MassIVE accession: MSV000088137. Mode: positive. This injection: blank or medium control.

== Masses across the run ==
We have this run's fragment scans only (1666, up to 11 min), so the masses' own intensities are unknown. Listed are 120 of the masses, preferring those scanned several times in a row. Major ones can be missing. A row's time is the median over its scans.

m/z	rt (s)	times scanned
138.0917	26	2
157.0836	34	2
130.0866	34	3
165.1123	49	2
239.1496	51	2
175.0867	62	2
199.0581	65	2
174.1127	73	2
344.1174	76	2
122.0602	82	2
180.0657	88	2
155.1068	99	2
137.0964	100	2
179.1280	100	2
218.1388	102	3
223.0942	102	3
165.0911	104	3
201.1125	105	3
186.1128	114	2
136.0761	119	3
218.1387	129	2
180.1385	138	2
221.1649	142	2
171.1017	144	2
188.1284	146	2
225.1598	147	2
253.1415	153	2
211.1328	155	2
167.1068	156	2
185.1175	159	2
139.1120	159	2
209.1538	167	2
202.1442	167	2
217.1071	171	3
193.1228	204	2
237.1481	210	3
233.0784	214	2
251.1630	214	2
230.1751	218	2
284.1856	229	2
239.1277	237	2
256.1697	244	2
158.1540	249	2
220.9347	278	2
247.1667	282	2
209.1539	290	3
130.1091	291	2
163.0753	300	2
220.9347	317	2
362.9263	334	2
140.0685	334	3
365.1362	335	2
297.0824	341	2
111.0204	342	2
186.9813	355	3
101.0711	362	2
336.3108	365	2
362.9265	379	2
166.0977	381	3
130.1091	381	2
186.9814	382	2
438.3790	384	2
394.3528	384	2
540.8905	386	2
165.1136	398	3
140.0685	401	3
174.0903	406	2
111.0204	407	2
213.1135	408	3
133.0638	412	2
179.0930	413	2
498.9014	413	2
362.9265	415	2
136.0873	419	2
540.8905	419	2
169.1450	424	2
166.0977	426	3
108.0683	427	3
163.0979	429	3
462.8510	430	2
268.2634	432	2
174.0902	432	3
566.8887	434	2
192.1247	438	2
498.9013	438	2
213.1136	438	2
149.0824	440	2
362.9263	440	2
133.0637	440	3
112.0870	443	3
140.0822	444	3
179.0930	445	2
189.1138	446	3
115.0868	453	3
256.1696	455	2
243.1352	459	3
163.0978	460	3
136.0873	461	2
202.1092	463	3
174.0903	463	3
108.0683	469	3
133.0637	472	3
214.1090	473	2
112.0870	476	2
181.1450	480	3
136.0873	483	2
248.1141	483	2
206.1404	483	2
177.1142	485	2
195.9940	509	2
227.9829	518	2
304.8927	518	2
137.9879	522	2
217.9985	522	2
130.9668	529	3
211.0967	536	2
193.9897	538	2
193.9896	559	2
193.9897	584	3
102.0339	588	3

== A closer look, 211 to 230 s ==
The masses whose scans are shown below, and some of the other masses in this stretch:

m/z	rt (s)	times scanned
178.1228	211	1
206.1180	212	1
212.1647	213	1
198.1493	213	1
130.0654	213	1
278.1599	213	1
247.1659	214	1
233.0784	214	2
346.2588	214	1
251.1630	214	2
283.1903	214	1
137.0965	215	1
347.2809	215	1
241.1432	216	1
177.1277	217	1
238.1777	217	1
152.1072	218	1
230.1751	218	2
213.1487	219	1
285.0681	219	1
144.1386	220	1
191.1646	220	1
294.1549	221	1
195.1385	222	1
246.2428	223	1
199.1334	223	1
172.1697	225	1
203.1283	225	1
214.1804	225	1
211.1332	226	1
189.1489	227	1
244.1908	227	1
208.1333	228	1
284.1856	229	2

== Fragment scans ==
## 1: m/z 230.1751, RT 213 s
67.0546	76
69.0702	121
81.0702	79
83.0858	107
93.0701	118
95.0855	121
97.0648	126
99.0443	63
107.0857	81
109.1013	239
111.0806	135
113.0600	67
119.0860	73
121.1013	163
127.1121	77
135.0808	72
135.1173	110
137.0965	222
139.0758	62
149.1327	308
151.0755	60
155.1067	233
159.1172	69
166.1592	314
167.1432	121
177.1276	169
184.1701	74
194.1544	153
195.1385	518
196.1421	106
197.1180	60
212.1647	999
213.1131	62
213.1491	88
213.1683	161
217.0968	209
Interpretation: The ion is C12H24NO3+. Estimated probability 1.00.
Peak formulas, by exact mass: 67.0546: C5H7+ | 69.0702: C5H9+ | 81.0702: C6H9+ | 83.0858: C6H11+ | 93.0701: C7H9+ | 95.0855: C7H11+ | 97.0648: C6H9O+ | 99.0443: C5H7O2+ | 107.0857: C8H11+ | 109.1013: C8H13+ | 111.0806: C7H11O+ | 113.0600: C6H9O2+ | 119.0860: C9H11+ | 121.1013: C9H13+ | 127.1121: C8H15O+ | 135.0808: C9H11O+ | 135.1173: C10H15+ | 137.0965: C9H13O+ | 149.1327: C11H17+ | 155.1067: C9H15O2+ (loss of C3H9NO) | 159.1172: C12H15+ | 166.1592: C11H20N+ (loss of CH2O2 + H2O) | 167.1432: C11H19O+ (loss of CH5NO2) | 177.1276: C12H17O+ (loss of 2 H2O + NH3) | 184.1701: C11H22NO+ (loss of CH2O2) | 194.1544: C12H20NO+ (loss of 2 H2O) | 195.1385: C12H19O2+ (loss of H2O + NH3) | 212.1647: C12H22NO2+ (loss of H2O) | 213.1491: C12H21O3+ (loss of NH3)

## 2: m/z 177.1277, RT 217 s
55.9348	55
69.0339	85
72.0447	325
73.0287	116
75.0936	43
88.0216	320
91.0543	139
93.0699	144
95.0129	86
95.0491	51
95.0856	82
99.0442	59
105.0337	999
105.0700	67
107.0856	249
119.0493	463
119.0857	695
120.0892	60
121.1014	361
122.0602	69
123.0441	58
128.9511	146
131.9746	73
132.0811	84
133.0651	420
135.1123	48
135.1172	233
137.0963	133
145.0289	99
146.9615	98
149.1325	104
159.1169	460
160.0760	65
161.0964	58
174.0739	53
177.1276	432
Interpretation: The ion is C12H17O+. Estimated probability 1.00.
Peak formulas, by exact mass: 69.0339: C4H5O+ | 91.0543: C7H7+ (loss of C5H10O) | 93.0699: C7H9+ (loss of C5H8O) | 95.0491: C6H7O+ (loss of C6H10) | 95.0856: C7H11+ (loss of C5H6O) | 105.0337: C7H5O+ (loss of C5H12) | 105.0700: C8H9+ (loss of C4H8O) | 107.0856: C8H11+ (loss of C4H6O) | 119.0493: C8H7O+ (loss of C4H10) | 119.0857: C9H11+ (loss of C3H6O) | 121.1014: C9H13+ (loss of C3H4O) | 133.0651: C9H9O+ (loss of C3H8) | 135.1172: C10H15+ (loss of C2H2O) | 137.0963: C9H13O+ (loss of C3H4) | 149.1325: C11H17+ (loss of CO) | 159.1169: C12H15+ (loss of H2O) | 161.0964: C11H13O+ (loss of CH4) | 177.1276: C12H17O+ (precursor)

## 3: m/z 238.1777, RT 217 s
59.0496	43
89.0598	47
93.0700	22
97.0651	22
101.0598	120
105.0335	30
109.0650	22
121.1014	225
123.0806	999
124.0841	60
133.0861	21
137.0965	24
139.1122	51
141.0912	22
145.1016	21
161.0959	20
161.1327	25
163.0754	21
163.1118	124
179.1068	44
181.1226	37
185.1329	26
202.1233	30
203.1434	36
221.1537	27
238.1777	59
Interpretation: The ion is C12H25NNaO2+. Another ion of the same compound would help confirm this. Estimated probability 0.97.
Peak formulas, by exact mass: 59.0496: C3H7O+ | 101.0598: C5H9O2+ | 121.1014: C9H13+ | 123.0806: C8H11O+ | 139.1122: C9H15O+ | 238.1777: C12H25NNaO2+ (precursor)

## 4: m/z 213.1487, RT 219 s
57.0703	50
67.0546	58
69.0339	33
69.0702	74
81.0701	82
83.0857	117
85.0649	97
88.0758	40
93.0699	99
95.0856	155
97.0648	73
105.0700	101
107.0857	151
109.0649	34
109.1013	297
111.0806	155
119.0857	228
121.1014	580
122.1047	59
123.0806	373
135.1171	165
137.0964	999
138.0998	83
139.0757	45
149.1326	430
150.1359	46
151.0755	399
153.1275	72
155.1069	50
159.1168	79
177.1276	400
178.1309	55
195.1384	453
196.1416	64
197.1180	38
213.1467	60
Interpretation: The ion is C12H21O3+. Estimated probability 1.00.
Peak formulas, by exact mass: 57.0703: C4H9+ | 67.0546: C5H7+ | 69.0702: C5H9+ | 81.0701: C6H9+ | 83.0857: C6H11+ | 85.0649: C5H9O+ | 93.0699: C7H9+ | 95.0856: C7H11+ | 97.0648: C6H9O+ | 105.0700: C8H9+ | 107.0857: C8H11+ | 109.1013: C8H13+ | 111.0806: C7H11O+ | 119.0857: C9H11+ | 121.1014: C9H13+ (loss of C3H8O3) | 123.0806: C8H11O+ (loss of C4H10O2) | 135.1171: C10H15+ (loss of C2H6O3) | 137.0964: C9H13O+ (loss of C3H8O2) | 139.0757: C8H11O2+ (loss of C4H10O) | 149.1326: C11H17+ (loss of CH2O2 + H2O) | 151.0755: C9H11O2+ | 153.1275: C10H17O+ (loss of C2H4O2) | 155.1069: C9H15O2+ (loss of C3H6O) | 159.1168: C12H15+ (loss of 3 H2O) | 177.1276: C12H17O+ (loss of 2 H2O) | 195.1384: C12H19O2+ (loss of H2O) | 213.1467: C12H21O3+ (precursor)

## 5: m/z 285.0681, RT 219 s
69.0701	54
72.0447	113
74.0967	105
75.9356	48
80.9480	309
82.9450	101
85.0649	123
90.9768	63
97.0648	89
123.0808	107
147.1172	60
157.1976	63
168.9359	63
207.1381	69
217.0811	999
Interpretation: Fragments with one fitting formula: 74.0967 C4H12N+, 72.0447 C3H6NO+, 69.0701 C5H9+.

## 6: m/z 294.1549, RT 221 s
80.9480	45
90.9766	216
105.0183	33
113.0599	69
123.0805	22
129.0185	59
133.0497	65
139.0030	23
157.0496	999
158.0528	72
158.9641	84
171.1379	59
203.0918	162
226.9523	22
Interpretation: [M+NH4]+ of C12H20O7, probably Triethyl citrate, CCOC(=O)CC(O)(CC(=O)OCC)C(=O)OCC. Estimated probability 0.88. Class: Carboxylic acids and derivatives.
Peak formulas, by exact mass: 113.0599: C6H9O2+ | 129.0185: C5H5O4+ | 133.0497: C5H9O4+ | 157.0496: C7H9O4+ | 171.1379: C10H19O2+ | 203.0918: C9H15O5+ (loss of C3H9NO2)
Candidates for C12H20O7 [M+NH4]+, with the chance of each: Triethyl citrate, CCOC(=O)CC(O)(CC(=O)OCC)C(=O)OCC (0.88) | other (0.12)

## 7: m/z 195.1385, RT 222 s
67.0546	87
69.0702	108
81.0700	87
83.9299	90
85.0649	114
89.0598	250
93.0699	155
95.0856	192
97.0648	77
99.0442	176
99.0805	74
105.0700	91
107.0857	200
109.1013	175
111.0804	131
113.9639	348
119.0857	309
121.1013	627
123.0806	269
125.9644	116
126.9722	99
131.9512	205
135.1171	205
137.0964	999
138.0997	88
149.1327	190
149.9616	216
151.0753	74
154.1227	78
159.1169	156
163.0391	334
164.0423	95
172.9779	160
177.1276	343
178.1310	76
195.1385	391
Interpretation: The ion is C12H19O2+. Estimated probability 1.00.
Peak formulas, by exact mass: 67.0546: C5H7+ | 69.0702: C5H9+ | 81.0700: C6H9+ | 85.0649: C5H9O+ | 93.0699: C7H9+ | 95.0856: C7H11+ | 97.0648: C6H9O+ (loss of C6H10O) | 99.0442: C5H7O2+ (loss of C7H12) | 99.0805: C6H11O+ (loss of C6H8O) | 105.0700: C8H9+ (loss of C4H10O2) | 107.0857: C8H11+ (loss of C4H8O2) | 109.1013: C8H13+ (loss of C4H6O2) | 111.0804: C7H11O+ (loss of C5H8O) | 119.0857: C9H11+ (loss of C3H8O2) | 121.1013: C9H13+ (loss of C3H6O2) | 123.0806: C8H11O+ (loss of C4H8O) | 135.1171: C10H15+ (loss of C2H4O2) | 137.0964: C9H13O+ (loss of C3H6O) | 149.1327: C11H17+ (loss of CH2O2) | 151.0753: C9H11O2+ (loss of C3H8) | 159.1169: C12H15+ (loss of 2 H2O) | 177.1276: C12H17O+ (loss of H2O) | 195.1385: C12H19O2+ (precursor)

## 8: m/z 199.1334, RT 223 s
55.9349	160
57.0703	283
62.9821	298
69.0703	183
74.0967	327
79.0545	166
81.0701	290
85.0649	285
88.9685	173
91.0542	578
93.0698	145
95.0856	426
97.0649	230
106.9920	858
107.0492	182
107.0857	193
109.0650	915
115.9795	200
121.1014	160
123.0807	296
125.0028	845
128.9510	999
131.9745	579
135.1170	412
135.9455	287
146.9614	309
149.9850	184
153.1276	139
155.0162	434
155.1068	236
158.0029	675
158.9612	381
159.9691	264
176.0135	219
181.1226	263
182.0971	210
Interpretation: Ion formula probably C11H19O3+. Another ion of the same compound would help confirm this. Much of the strong signal is not assigned to this ion.

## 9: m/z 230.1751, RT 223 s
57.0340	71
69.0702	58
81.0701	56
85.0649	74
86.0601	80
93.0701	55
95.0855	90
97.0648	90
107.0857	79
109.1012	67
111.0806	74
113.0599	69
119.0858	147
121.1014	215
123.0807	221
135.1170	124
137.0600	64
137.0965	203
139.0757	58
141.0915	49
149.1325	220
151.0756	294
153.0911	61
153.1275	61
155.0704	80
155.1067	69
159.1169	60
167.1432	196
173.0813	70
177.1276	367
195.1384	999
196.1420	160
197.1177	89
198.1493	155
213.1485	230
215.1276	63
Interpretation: The ion is C12H24NO3+. Estimated probability 1.00.
Peak formulas, by exact mass: 57.0340: C3H5O+ | 69.0702: C5H9+ | 81.0701: C6H9+ | 85.0649: C5H9O+ | 93.0701: C7H9+ | 95.0855: C7H11+ | 97.0648: C6H9O+ | 107.0857: C8H11+ | 109.1012: C8H13+ | 111.0806: C7H11O+ | 113.0599: C6H9O2+ | 119.0858: C9H11+ | 121.1014: C9H13+ | 123.0807: C8H11O+ | 135.1170: C10H15+ | 137.0965: C9H13O+ | 141.0915: C8H13O2+ (loss of C4H11NO) | 149.1325: C11H17+ | 153.0911: C9H13O2+ | 153.1275: C10H17O+ (loss of C2H7NO2) | 155.1067: C9H15O2+ (loss of C3H9NO) | 159.1169: C12H15+ | 167.1432: C11H19O+ (loss of CH5NO2) | 177.1276: C12H17O+ (loss of 2 H2O + NH3) | 195.1384: C12H19O2+ (loss of H2O + NH3) | 198.1493: C11H20NO2+ (loss of CH4O) | 213.1485: C12H21O3+ (loss of NH3)

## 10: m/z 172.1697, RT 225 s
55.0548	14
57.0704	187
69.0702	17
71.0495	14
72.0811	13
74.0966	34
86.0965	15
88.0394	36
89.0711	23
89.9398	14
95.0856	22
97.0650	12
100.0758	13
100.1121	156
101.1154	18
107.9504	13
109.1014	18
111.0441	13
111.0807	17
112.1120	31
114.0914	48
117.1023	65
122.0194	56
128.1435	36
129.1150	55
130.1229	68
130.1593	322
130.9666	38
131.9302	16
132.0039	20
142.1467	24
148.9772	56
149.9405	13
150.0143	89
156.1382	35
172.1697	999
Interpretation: Ion C10H22NO+, likely [M+H]+ of C10H21NO; structure open. Estimated probability 0.87.
Peak formulas, by exact mass: 55.0548: C4H7+ | 57.0704: C4H9+ | 69.0702: C5H9+ | 71.0495: C4H7O+ | 74.0966: C4H12N+ (loss of C6H10O) | 86.0965: C5H12N+ (loss of C5H10O) | 95.0856: C7H11+ | 100.0758: C5H10NO+ (loss of C5H12) | 100.1121: C6H14N+ (loss of C4H8O) | 109.1014: C8H13+ | 112.1120: C7H14N+ (loss of C3H8O) | 114.0914: C6H12NO+ (loss of C4H10) | 128.1435: C8H18N+ (loss of C2H4O) | 130.1229: C7H16NO+ (loss of C3H6) | 130.1593: C8H20N+ (loss of C2H2O) | 156.1382: C9H18NO+ (loss of CH4) | 172.1697: C10H22NO+ (precursor)

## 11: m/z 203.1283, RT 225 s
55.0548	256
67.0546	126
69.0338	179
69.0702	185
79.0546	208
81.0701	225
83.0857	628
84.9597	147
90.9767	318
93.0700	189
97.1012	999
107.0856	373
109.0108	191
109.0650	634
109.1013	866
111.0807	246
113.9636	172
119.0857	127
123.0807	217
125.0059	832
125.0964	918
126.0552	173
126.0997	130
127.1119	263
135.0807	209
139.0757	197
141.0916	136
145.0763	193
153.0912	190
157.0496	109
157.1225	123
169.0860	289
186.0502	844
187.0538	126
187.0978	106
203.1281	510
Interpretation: Ion C10H19O4+, likely [M+H]+ of C10H18O4; structure open. Estimated probability 0.90.
Peak formulas, by exact mass: 55.0548: C4H7+ | 67.0546: C5H7+ | 69.0338: C4H5O+ | 69.0702: C5H9+ | 79.0546: C6H7+ | 81.0701: C6H9+ | 83.0857: C6H11+ | 93.0700: C7H9+ | 97.1012: C7H13+ | 107.0856: C8H11+ | 109.0650: C7H9O+ | 109.1013: C8H13+ (loss of C2H6O4) | 111.0807: C7H11O+ (loss of C3H8O3) | 119.0857: C9H11+ | 123.0807: C8H11O+ | 125.0964: C8H13O+ (loss of C2H6O3) | 127.1119: C8H15O+ (loss of C2H4O3) | 135.0807: C9H11O+ | 139.0757: C8H11O2+ | 141.0916: C8H13O2+ (loss of C2H6O2) | 153.0912: C9H13O2+ | 157.1225: C9H17O2+ (loss of CH2O2) | 169.0860: C9H13O3+ | 187.0978: C9H15O4+ (loss of CH4) | 203.1281: C10H19O4+ (precursor)

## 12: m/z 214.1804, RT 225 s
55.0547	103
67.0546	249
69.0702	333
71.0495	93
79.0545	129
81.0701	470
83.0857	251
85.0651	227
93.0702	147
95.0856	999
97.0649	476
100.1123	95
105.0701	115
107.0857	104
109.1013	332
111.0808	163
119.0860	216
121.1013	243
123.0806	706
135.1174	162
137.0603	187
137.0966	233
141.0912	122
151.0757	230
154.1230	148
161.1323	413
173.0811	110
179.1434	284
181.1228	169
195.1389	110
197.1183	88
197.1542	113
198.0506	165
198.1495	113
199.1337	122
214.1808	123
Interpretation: The ion is C12H24NO2+. Estimated probability 0.99.
Peak formulas, by exact mass: 55.0547: C4H7+ | 67.0546: C5H7+ | 69.0702: C5H9+ | 71.0495: C4H7O+ | 79.0545: C6H7+ | 81.0701: C6H9+ | 83.0857: C6H11+ | 85.0651: C5H9O+ | 93.0702: C7H9+ | 95.0856: C7H11+ | 97.0649: C6H9O+ | 105.0701: C8H9+ | 107.0857: C8H11+ | 109.1013: C8H13+ | 111.0808: C7H11O+ | 119.0860: C9H11+ | 121.1013: C9H13+ | 135.1174: C10H15+ | 137.0966: C9H13O+ | 141.0912: C8H13O2+ (loss of C4H11N) | 154.1230: C9H16NO+ (loss of C3H8O) | 161.1323: C12H17+ (loss of 2 H2O + NH3) | 179.1434: C12H19O+ (loss of H2O + NH3) | 197.1542: C12H21O2+ (loss of NH3) | 198.1495: C11H20NO2+ (loss of CH4) | 214.1808: C12H24NO2+ (precursor)

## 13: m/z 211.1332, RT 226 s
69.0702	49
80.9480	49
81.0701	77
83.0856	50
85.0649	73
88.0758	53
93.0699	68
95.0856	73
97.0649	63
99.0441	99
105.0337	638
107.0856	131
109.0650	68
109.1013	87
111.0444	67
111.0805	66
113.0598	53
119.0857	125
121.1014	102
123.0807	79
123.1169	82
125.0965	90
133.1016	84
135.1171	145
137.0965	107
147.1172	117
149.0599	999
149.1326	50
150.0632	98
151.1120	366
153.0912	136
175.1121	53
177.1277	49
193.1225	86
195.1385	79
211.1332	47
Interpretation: The ion is C12H19O3+. Estimated probability 1.00.
Peak formulas, by exact mass: 69.0702: C5H9+ | 81.0701: C6H9+ | 83.0856: C6H11+ | 85.0649: C5H9O+ | 93.0699: C7H9+ | 95.0856: C7H11+ | 97.0649: C6H9O+ | 99.0441: C5H7O2+ | 105.0337: C7H5O+ | 107.0856: C8H11+ | 109.0650: C7H9O+ | 109.1013: C8H13+ | 111.0444: C6H7O2+ | 111.0805: C7H11O+ | 113.0598: C6H9O2+ (loss of C6H10O) | 119.0857: C9H11+ (loss of C3H8O3) | 121.1014: C9H13+ (loss of C3H6O3) | 123.0807: C8H11O+ (loss of C4H8O2) | 123.1169: C9H15+ (loss of C3H4O3) | 125.0965: C8H13O+ (loss of C4H6O2) | 133.1016: C10H13+ (loss of C2H6O3) | 135.1171: C10H15+ (loss of C2H4O3) | 137.0965: C9H13O+ (loss of C3H6O2) | 147.1172: C11H15+ (loss of CH2O2 + H2O) | 149.0599: C9H9O2+ | 149.1326: C11H17+ (loss of CH2O3) | 151.1120: C10H15O+ (loss of C2H4O2) | 153.0912: C9H13O2+ (loss of C3H6O) | 175.1121: C12H15O+ (loss of 2 H2O) | 193.1225: C12H17O2+ (loss of H2O) | 211.1332: C12H19O3+ (precursor)

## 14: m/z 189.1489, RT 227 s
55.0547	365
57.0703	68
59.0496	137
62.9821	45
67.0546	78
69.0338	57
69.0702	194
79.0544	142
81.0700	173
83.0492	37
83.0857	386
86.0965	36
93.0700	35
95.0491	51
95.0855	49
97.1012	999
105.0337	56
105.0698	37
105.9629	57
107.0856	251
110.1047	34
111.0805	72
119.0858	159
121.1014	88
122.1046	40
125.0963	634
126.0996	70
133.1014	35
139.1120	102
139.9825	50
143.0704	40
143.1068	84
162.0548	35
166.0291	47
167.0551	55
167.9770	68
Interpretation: Ion C10H21O3+, likely [M+H]+ of C10H20O3; structure open. Estimated probability 0.93. Class: Fatty Acyls.
Peak formulas, by exact mass: 55.0547: C4H7+ | 57.0703: C4H9+ | 59.0496: C3H7O+ | 67.0546: C5H7+ | 69.0338: C4H5O+ | 69.0702: C5H9+ | 79.0544: C6H7+ | 81.0700: C6H9+ | 83.0857: C6H11+ | 95.0491: C6H7O+ | 95.0855: C7H11+ | 97.1012: C7H13+ (loss of C3H8O3) | 107.0856: C8H11+ | 111.0805: C7H11O+ | 119.0858: C9H11+ | 121.1014: C9H13+ | 125.0963: C8H13O+ | 139.1120: C9H15O+ | 143.1068: C8H15O2+ (loss of C2H6O)

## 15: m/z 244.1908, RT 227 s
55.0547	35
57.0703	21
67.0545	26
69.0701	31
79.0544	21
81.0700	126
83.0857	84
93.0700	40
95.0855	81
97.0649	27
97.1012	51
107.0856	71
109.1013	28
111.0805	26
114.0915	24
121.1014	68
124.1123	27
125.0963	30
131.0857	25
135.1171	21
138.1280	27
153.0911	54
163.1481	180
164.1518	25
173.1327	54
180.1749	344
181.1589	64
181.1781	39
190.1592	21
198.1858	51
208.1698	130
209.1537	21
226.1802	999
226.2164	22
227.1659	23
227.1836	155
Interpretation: Ion C13H26NO3+, likely [M+H]+ of C13H25NO3; structure open. Estimated probability 0.98. Class: Fatty Acyls.
Peak formulas, by exact mass: 81.0700: C6H9+ | 83.0857: C6H11+ | 95.0855: C7H11+ | 97.1012: C7H13+ | 107.0856: C8H11+ | 121.1014: C9H13+ | 163.1481: C12H19+ | 173.1327: C13H17+ | 180.1749: C12H22N+ (loss of CH2O2 + H2O) | 181.1589: C12H21O+ (loss of CH5NO2) | 198.1858: C12H24NO+ (loss of CH2O2) | 208.1698: C13H22NO+ (loss of 2 H2O) | 226.1802: C13H24NO2+ (loss of H2O)
Candidates for C13H25NO3 [M+H]+, with the chance of each: 13-amino-13-oxotridecanoic acid, NC(=O)CCCCCCCCCCCC(=O)O (in silico) (0.21) | other (0.79)

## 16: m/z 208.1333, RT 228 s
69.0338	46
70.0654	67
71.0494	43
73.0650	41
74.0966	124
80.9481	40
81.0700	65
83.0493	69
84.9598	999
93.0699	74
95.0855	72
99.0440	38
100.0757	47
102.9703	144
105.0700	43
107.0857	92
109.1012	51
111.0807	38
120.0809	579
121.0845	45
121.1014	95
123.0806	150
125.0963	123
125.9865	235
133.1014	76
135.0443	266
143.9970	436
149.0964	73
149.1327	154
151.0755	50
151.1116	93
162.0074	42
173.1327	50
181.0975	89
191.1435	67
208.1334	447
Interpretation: Ion formula probably C12H18NO2+.

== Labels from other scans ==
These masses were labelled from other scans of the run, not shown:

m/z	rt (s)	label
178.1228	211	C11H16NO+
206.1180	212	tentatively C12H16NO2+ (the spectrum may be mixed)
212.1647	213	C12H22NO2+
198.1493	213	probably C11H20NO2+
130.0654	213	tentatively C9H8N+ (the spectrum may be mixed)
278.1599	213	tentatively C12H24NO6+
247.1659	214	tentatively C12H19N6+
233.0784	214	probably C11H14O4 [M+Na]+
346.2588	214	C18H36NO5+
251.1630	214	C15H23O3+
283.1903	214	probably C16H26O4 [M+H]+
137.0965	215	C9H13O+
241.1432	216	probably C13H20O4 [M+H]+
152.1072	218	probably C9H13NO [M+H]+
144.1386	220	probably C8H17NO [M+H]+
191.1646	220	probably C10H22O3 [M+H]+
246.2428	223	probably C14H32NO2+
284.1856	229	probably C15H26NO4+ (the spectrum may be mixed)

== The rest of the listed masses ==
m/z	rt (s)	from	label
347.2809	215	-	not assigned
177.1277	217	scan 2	C12H17O+
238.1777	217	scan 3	probably C12H25NNaO2+
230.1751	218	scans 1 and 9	C12H24NO3+
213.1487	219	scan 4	C12H21O3+
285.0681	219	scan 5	not assigned
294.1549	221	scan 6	likely Triethyl citrate, C12H20O7 [M+NH4]+, usually a lab contaminant
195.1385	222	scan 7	C12H19O2+
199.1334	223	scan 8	tentatively C11H19O3+ (the spectrum may be mixed)
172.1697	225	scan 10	probably C10H21NO [M+H]+
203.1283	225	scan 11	probably C10H18O4 [M+H]+
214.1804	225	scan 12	C12H24NO2+
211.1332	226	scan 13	C12H19O3+
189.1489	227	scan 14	probably C10H20O3 [M+H]+
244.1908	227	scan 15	probably C13H25NO3 [M+H]+
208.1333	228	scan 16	tentatively C12H18NO2+